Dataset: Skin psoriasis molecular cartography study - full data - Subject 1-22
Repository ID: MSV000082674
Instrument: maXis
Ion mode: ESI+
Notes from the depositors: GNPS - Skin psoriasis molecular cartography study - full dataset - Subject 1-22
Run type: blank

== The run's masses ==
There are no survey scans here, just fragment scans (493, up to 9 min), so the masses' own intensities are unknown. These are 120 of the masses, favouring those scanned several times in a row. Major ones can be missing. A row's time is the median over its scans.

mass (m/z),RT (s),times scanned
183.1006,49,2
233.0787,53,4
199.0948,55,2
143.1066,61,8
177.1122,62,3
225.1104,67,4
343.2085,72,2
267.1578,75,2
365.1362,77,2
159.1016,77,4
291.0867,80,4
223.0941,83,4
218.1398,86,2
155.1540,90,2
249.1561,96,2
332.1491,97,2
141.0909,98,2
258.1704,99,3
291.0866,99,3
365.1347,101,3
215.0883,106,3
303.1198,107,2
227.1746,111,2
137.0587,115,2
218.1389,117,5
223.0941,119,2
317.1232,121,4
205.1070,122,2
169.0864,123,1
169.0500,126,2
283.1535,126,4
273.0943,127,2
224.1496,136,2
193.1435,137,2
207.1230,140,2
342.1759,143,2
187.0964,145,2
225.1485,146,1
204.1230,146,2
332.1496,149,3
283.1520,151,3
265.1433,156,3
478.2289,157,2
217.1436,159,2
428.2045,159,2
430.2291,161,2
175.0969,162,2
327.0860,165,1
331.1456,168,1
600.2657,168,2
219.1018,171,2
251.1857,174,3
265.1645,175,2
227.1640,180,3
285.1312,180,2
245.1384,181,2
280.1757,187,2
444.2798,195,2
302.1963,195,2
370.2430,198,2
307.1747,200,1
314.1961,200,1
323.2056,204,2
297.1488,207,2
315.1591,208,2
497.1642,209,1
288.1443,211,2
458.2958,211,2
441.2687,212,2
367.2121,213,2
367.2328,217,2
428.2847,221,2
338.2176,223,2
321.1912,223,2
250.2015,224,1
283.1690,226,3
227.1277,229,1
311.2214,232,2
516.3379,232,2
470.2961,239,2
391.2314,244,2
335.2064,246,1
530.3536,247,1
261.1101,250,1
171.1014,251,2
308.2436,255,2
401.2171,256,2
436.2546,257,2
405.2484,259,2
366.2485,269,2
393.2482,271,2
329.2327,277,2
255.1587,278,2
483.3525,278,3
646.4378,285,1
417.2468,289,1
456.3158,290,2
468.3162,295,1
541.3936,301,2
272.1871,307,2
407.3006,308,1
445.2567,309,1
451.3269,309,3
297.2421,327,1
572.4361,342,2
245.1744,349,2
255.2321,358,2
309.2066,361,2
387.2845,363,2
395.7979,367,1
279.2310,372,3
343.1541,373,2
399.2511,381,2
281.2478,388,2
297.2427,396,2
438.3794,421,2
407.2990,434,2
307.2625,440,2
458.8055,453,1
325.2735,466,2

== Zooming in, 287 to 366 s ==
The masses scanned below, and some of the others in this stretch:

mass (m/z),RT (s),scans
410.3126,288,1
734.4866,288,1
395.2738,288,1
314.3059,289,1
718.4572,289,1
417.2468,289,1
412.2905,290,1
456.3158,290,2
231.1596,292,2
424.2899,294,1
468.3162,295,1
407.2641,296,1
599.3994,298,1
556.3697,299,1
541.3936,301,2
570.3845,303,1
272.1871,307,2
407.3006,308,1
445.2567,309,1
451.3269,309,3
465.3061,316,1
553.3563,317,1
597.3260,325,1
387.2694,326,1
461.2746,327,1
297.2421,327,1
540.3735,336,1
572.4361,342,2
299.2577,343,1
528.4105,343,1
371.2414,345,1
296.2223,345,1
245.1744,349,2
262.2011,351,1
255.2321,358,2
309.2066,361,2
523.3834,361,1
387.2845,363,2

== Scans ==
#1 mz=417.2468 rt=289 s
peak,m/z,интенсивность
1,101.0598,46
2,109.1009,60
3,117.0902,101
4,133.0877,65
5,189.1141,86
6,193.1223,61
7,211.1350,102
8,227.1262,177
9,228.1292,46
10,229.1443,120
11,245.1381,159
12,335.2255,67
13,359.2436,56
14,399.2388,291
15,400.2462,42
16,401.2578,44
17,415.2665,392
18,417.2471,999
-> Tentative composition C21H37O8+. This ion alone may not settle the call. (p = 0.54).
Assigned peaks: 101.0598: C5H9O2+; 109.1009: C8H13+; 117.0902: C6H13O2+; 193.1223: C12H17O2+; 227.1262: C12H19O4+ loss of C9H18O4; 229.1443: C12H21O4+ loss of C9H16O4; 245.1381: C12H21O5+ loss of C9H16O3; 359.2436: C19H35O6+ loss of C2H2O2; 399.2388: C21H35O7+ loss of H2O; 400.2462: C21H36O7+•; 417.2471: C21H37O8+ precursor

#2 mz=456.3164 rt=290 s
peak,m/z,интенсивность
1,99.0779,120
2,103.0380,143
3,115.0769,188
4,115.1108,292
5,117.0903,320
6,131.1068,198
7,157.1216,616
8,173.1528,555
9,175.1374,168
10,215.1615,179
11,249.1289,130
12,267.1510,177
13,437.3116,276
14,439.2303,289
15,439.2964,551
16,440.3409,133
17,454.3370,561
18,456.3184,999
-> Tentative composition C21H46NO9+. The call may need more than this one scan.

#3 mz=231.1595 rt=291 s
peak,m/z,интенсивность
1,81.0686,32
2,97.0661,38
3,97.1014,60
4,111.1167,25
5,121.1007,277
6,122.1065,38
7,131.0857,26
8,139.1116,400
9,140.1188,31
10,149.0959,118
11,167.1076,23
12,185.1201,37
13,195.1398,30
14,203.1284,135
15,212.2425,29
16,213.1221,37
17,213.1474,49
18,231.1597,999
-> Tentatively 10-ethoxy-10-oxodecanoic acid, CCOC(=O)CCCCCCCCC(=O)O (C12H22O4, [M+H]+). (p = 0.60). Class: Fatty Acyls.
Assigned peaks: 81.0686: C6H9+ loss of C6H14O4; 97.1014: C7H13+ loss of C5H10O4; 111.1167: C8H15+ loss of C4H8O4; 121.1007: C9H13+; 131.0857: C10H11+; 139.1116: C9H15O+ loss of C3H8O3; 149.0959: C10H13O+; 167.1076: C10H15O2+; 203.1284: C10H19O4+ loss of C2H4; 213.1474: C12H21O3+ loss of H2O; 231.1597: C12H23O4+ precursor
Candidates for C12H22O4 [M+H]+, with the chance of each: 10-ethoxy-10-oxodecanoic acid, CCOC(=O)CCCCCCCCC(=O)O (0.60); Dodecanedioic acid, O=C(O)CCCCCCCCCCC(=O)O (0.04); other (0.36)

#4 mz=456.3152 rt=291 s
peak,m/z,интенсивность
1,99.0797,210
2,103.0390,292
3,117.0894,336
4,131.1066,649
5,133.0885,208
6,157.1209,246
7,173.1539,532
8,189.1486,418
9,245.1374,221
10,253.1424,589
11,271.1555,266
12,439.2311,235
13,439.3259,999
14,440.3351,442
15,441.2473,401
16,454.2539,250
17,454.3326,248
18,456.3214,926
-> Fragments with one fitting formula: 103.0390 C4H7O3+. No confident formula. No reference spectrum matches.

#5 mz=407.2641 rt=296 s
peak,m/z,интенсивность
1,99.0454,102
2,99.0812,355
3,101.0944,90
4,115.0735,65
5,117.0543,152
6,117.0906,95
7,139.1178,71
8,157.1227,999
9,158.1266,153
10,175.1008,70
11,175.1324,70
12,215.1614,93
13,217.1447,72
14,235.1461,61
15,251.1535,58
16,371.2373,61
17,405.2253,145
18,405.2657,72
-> Tentative composition C20H39O8+. This ion alone may not settle the call. (p = 0.87).
Assigned peaks: 99.0812: C6H11O+; 117.0543: C5H9O3+; 117.0906: C6H13O2+; 157.1227: C9H17O2+; 175.1324: C9H19O3+; 217.1447: C11H21O4+ loss of C9H18O4

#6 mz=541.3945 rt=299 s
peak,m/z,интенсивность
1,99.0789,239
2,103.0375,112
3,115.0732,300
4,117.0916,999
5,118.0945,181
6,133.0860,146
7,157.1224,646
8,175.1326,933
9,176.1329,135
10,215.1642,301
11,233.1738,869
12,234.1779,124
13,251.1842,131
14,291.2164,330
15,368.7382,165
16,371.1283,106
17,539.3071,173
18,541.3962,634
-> [M+H]+ of C27H56O10, probably PPG (9), CC(O)COC(C)COC(C)COC(C)COC(C)COC(C)COC(C)COC(C)COC(C)CO. (p = 0.83).
Assigned peaks: 117.0916: C6H13O2+; 133.0860: C6H13O3+; 157.1224: C9H17O2+; 175.1326: C9H19O3+; 215.1642: C12H23O3+; 233.1738: C12H25O4+; 251.1842: C12H27O5+; 291.2164: C15H31O5+; 541.3962: C27H57O10+ precursor
Candidates for C27H56O10 [M+H]+, with the chance of each: PPG (9), CC(O)COC(C)COC(C)COC(C)COC(C)COC(C)COC(C)COC(C)COC(C)CO (0.83); other (0.17)

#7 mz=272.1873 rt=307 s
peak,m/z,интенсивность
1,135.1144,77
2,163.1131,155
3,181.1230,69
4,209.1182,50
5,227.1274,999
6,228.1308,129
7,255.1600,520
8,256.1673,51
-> C14H26NO4+; most likely C14H22O4 as [M+NH4]+. No structure assigned. (p = 0.94).
Assigned peaks: 181.1230: C11H17O2+ loss of C3H9NO2; 209.1182: C12H17O3+; 227.1274: C12H19O4+ loss of C2H7N; 255.1600: C14H23O4+ loss of NH3

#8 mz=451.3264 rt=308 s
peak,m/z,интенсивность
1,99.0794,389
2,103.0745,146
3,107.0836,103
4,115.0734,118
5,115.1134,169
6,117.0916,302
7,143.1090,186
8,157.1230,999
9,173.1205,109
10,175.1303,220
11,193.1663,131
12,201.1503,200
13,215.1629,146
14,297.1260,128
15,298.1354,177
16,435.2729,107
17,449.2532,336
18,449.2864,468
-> Tentative composition C23H47O8+.

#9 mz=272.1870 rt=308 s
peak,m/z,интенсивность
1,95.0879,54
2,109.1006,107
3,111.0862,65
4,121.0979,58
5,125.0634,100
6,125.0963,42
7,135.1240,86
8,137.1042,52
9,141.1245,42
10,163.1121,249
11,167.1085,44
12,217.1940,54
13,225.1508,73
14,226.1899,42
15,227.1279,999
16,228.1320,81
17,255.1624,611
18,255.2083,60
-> C14H26NO4+; most likely C14H22O4 as [M+NH4]+. No structure assigned. This scan alone may not settle the call. (p = 0.92).
Assigned peaks: 109.1006: C8H13+ loss of C6H13NO4; 125.0963: C8H13O+ loss of C6H13NO3; 163.1121: C11H15O+; 227.1279: C12H19O4+ loss of C2H7N

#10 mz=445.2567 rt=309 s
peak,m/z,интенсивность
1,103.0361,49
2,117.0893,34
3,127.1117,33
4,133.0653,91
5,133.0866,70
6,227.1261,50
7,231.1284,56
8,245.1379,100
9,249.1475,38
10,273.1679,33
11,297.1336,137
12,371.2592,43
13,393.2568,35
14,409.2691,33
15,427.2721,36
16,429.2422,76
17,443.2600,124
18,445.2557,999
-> Tentative composition C21H42KO7+. This ion alone may not settle the call.

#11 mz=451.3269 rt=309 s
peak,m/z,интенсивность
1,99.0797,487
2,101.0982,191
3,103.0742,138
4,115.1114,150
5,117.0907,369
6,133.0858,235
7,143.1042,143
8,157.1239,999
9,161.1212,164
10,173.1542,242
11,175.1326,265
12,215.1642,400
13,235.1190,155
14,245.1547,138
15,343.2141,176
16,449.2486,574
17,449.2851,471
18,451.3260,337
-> Fragments with one fitting formula: 173.1542 C10H21O2+. No confident formula. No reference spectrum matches.

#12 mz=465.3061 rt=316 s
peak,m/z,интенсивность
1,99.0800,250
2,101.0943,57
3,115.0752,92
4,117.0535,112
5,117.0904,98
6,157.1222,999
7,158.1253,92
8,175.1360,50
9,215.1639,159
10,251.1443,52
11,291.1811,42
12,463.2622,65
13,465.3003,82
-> C23H45O9+; most likely C23H44O9 as [M+H]+. No structure assigned. (p = 0.75).
Assigned peaks: 99.0800: C6H11O+; 115.0752: C6H11O2+; 117.0535: C5H9O3+; 117.0904: C6H13O2+; 157.1222: C9H17O2+; 215.1639: C12H23O3+; 251.1443: C18H19O+; 291.1811: C14H27O6+ loss of C9H18O3; 465.3003: C23H45O9+ precursor

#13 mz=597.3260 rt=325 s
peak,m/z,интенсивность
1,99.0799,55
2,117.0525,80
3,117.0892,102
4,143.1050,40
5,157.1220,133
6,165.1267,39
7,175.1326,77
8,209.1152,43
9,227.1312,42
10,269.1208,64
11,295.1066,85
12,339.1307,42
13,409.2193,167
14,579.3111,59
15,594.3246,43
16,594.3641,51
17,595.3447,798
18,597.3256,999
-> Tentative composition C29H50NaO11+. This ion alone may not settle the call.

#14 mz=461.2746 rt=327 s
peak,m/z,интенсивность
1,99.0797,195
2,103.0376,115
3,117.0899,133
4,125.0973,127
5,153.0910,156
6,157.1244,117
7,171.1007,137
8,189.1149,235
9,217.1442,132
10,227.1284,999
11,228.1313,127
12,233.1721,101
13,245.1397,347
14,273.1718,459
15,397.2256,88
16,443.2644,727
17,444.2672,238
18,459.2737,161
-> C23H41O9+; most likely C23H40O9 as [M+H]+. No structure assigned. This scan alone may not settle the call. (p = 0.84).
Assigned peaks: 99.0797: C6H11O+; 103.0376: C4H7O3+; 117.0899: C6H13O2+; 153.0910: C9H13O2+; 171.1007: C9H15O3+; 217.1442: C11H21O4+; 227.1284: C12H19O4+; 245.1397: C12H21O5+; 443.2644: C23H39O8+ loss of H2O

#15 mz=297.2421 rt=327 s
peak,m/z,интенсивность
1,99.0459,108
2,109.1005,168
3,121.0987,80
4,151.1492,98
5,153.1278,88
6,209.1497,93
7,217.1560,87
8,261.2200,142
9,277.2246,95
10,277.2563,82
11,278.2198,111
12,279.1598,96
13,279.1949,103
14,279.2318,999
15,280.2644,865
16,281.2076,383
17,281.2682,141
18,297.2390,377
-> A weak lead: FA 18:2;O, C18H32O3, [M+H]+.

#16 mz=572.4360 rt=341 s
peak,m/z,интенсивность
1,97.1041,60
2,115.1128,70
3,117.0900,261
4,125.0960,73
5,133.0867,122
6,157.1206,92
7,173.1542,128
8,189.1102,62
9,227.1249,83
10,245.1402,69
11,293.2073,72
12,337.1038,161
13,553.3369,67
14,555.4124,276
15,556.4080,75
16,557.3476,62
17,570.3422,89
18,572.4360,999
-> Precursor loses NH3 to 555.4124. Fragments with one fitting formula: 173.1542 C10H21O2+, 115.1128 C7H15O+. No confident formula. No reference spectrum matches.

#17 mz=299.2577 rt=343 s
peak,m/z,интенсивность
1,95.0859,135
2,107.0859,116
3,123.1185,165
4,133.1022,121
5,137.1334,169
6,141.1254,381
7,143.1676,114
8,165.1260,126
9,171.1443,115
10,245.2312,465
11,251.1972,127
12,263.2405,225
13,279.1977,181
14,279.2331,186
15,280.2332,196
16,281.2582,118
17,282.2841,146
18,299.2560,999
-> Tentative composition C18H35O3+. Much of the strong signal is not assigned to this ion.

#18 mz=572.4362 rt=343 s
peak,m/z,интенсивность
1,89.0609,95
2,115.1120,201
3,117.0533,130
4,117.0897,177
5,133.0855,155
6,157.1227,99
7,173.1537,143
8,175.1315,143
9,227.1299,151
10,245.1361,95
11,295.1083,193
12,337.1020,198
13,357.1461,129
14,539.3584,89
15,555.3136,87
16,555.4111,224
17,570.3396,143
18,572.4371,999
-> Precursor loses NH3 to 555.4111. Fragments with one fitting formula: 157.1227 C9H17O2+, 117.0533 C5H9O3+. No confident formula. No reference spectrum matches.

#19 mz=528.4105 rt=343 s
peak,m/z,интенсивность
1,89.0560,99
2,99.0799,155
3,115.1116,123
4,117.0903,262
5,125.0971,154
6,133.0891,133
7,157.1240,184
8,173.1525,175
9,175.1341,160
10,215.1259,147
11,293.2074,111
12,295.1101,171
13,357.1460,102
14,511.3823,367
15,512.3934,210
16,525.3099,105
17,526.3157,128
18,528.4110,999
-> Tentative composition C26H58NO9+. This scan alone may not settle the call. (p = 0.70).
Assigned peaks: 99.0799: C6H11O+; 115.1116: C7H15O+; 117.0903: C6H13O2+; 125.0971: C8H13O+; 173.1525: C10H21O2+; 175.1341: C12H17N+•; 215.1259: C11H19O4+; 511.3823: C26H55O9+ loss of NH3; 528.4110: C26H58NO9+ precursor

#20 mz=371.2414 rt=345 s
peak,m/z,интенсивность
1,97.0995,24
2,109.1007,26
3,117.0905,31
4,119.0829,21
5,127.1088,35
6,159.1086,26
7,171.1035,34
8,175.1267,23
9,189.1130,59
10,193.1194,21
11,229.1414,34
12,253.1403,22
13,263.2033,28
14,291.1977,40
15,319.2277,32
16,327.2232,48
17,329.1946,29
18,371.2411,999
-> Tentative composition C20H35O6+. This ion alone may not settle the call.

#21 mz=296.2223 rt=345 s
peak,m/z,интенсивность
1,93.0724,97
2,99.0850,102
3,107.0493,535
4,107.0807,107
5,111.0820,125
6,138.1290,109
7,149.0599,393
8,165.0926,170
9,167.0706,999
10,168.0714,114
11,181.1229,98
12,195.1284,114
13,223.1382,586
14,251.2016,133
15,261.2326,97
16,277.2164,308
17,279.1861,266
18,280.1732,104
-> Tentative composition C17H30NO3+.

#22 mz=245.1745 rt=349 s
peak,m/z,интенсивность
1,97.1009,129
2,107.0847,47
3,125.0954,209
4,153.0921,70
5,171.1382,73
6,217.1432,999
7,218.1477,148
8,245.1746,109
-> [M+H]+, C13H24O4, CCOC(=O)CCCCCCCC(=O)OCC, Diethyl azelate [level 2]. Class: Fatty Acyls.
Assigned peaks: 97.1009: C7H13+ loss of C6H12O4; 107.0847: C8H11+; 125.0954: C8H13O+ loss of C5H12O3; 171.1382: C10H19O2+ (piece *CCCCCCCC(=O)OCC); 217.1432: C11H21O4+ loss of C2H4; 245.1746: C13H25O4+ precursor

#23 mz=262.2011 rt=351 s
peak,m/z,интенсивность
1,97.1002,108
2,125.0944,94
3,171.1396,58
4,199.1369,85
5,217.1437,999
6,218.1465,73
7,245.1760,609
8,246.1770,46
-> Appears at about the same time as scan 22, and together they fit one molecule, C13H24O4, as [M+H]+ there and [M+NH4]+ here. Tentatively Diethyl azelate, CCOC(=O)CCCCCCCC(=O)OCC or a related isomer (C13H24O4, [M+NH4]+). This ion alone may not settle the call. (p = 0.51).
Assigned peaks: 97.1002: C7H13+ loss of C6H15NO4; 217.1437: C11H21O4+ loss of C2H7N; 245.1760: C13H25O4+ loss of NH3

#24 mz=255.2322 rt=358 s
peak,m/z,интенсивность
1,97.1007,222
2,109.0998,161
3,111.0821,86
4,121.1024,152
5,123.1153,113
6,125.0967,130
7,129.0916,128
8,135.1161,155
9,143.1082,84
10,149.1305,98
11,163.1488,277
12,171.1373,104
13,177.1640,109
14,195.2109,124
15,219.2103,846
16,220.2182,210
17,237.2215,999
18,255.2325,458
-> Ion formula C16H31O2+; adduct and structure open. (p = 1.00).
Assigned peaks: 97.1007: C7H13+ loss of C9H18O2; 125.0967: C8H13O+ loss of C8H18O; 129.0916: C7H13O2+ loss of C9H18; 135.1161: C10H15+; 171.1373: C10H19O2+ loss of C6H12; 177.1640: C13H21+; 195.2109: C14H27+ loss of C2H4O2; 219.2103: C16H27+ loss of 2 H2O; 237.2215: C16H29O+ loss of H2O; 255.2325: C16H31O2+ precursor

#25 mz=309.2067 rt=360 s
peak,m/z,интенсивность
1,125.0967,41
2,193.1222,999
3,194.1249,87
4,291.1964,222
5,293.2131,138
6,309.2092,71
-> A weak lead: FA 18:4;O2, C18H28O4, [M+H]+. (p = 0.54).
Assigned peaks: 125.0967: C8H13O+ loss of C10H16O3; 193.1222: C12H17O2+ loss of C6H12O2; 291.1964: C18H27O3+ loss of H2O; 309.2092: C18H29O4+ precursor

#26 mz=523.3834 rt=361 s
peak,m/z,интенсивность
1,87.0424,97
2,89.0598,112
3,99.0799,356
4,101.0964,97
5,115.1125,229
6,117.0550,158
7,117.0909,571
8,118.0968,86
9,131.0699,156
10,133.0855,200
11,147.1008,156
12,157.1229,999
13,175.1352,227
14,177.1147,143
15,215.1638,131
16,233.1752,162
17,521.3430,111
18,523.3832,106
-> Tentative composition C27H55O9+. This scan alone may not settle the call. (p = 0.74).
Assigned peaks: 89.0598: C4H9O2+; 99.0799: C6H11O+; 101.0964: C6H13O+; 115.1125: C7H15O+; 117.0550: C5H9O3+; 117.0909: C6H13O2+; 131.0699: C6H11O3+; 133.0855: C6H13O3+; 147.1008: C7H15O3+; 157.1229: C9H17O2+; 215.1638: C12H23O3+; 233.1752: C12H25O4+; 523.3832: C27H55O9+ precursor

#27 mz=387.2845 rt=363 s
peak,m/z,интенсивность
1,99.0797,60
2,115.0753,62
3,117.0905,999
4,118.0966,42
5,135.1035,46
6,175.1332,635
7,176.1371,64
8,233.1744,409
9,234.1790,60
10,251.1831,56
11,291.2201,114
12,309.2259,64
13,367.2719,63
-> Formula candidates: C20H39N2O5+, score 0.43. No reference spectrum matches.

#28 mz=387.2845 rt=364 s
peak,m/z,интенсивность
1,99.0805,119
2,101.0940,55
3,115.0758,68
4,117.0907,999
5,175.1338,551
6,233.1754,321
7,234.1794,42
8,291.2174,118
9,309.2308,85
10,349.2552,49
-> Formula candidates: C20H39N2O5+, score 0.51. If right, neutral C20H38N2O5, [M+H]+. Under C20H39N2O5+: assigned product ions: 291.2174 C15H31O5+, 233.1754 C12H25O4+, 175.1338 C9H19O3+, 117.0907 C6H13O2+, 115.0758 C6H11O2+, 99.0805 C6H11O+. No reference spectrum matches.

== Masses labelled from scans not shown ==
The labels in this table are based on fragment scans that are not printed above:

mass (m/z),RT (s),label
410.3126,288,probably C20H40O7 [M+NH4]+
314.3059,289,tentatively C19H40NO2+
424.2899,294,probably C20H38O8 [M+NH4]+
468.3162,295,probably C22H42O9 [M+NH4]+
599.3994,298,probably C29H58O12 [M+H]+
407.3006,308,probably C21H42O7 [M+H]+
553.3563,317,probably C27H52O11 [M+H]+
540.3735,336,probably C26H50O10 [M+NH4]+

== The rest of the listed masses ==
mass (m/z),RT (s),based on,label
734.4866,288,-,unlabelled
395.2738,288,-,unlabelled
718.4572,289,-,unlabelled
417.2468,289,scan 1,tentatively C21H37O8+
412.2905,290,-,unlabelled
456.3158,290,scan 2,tentatively C21H46NO9+
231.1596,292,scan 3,"tentatively 10-ethoxy-10-oxodecanoic acid, C12H22O4 [M+H]+"
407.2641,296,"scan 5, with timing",probably [M+H]+ of the molecule that gives 424.2899 (C20H38O8)
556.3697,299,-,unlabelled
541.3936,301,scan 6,"likely PPG (9), C27H56O10 [M+H]+, usually a lab contaminant"
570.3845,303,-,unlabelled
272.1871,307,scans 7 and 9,probably C14H22O4 [M+NH4]+
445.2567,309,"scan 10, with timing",probably [M+K]+ of the molecule that gives 407.3006 (C21H42O7)
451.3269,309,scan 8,tentatively C23H47O8+
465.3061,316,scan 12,probably C23H44O9 [M+H]+
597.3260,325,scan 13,tentatively C29H50NaO11+
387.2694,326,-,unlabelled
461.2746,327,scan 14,probably C23H40O9 [M+H]+
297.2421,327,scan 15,"tentatively FA 18:2;O, C18H32O3 [M+H]+"
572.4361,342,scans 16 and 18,unlabelled
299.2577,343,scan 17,tentatively C18H35O3+ (the spectrum may be mixed)
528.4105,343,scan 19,tentatively C26H58NO9+
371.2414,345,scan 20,tentatively C20H35O6+
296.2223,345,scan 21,tentatively C17H30NO3+
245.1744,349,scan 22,"putatively Diethyl azelate, C13H24O4 [M+H]+, usually a lab contaminant"
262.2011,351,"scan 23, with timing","probably [M+NH4]+ of the molecule that gives 245.1744 (putatively Diethyl azelate), usually a lab contaminant"
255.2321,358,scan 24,C16H31O2+
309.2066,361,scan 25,"tentatively FA 18:4;O2, C18H28O4 [M+H]+"
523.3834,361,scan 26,tentatively C27H55O9+
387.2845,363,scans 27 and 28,unlabelled

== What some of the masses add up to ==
- At 294 s, 2 masses probably come from one molecule, C20H38O8: 424.2899 [M+NH4]+ and 407.2641 [M+H]+.
- At 308 s, 2 masses probably come from one molecule, C21H42O7: 407.3006 [M+H]+ and 445.2567 [M+K]+.
- At 349 s, 2 masses probably come from one molecule, putatively Diethyl azelate (C13H24O4), usually a lab contaminant: 245.1744 [M+H]+ and 262.2011 [M+NH4]+.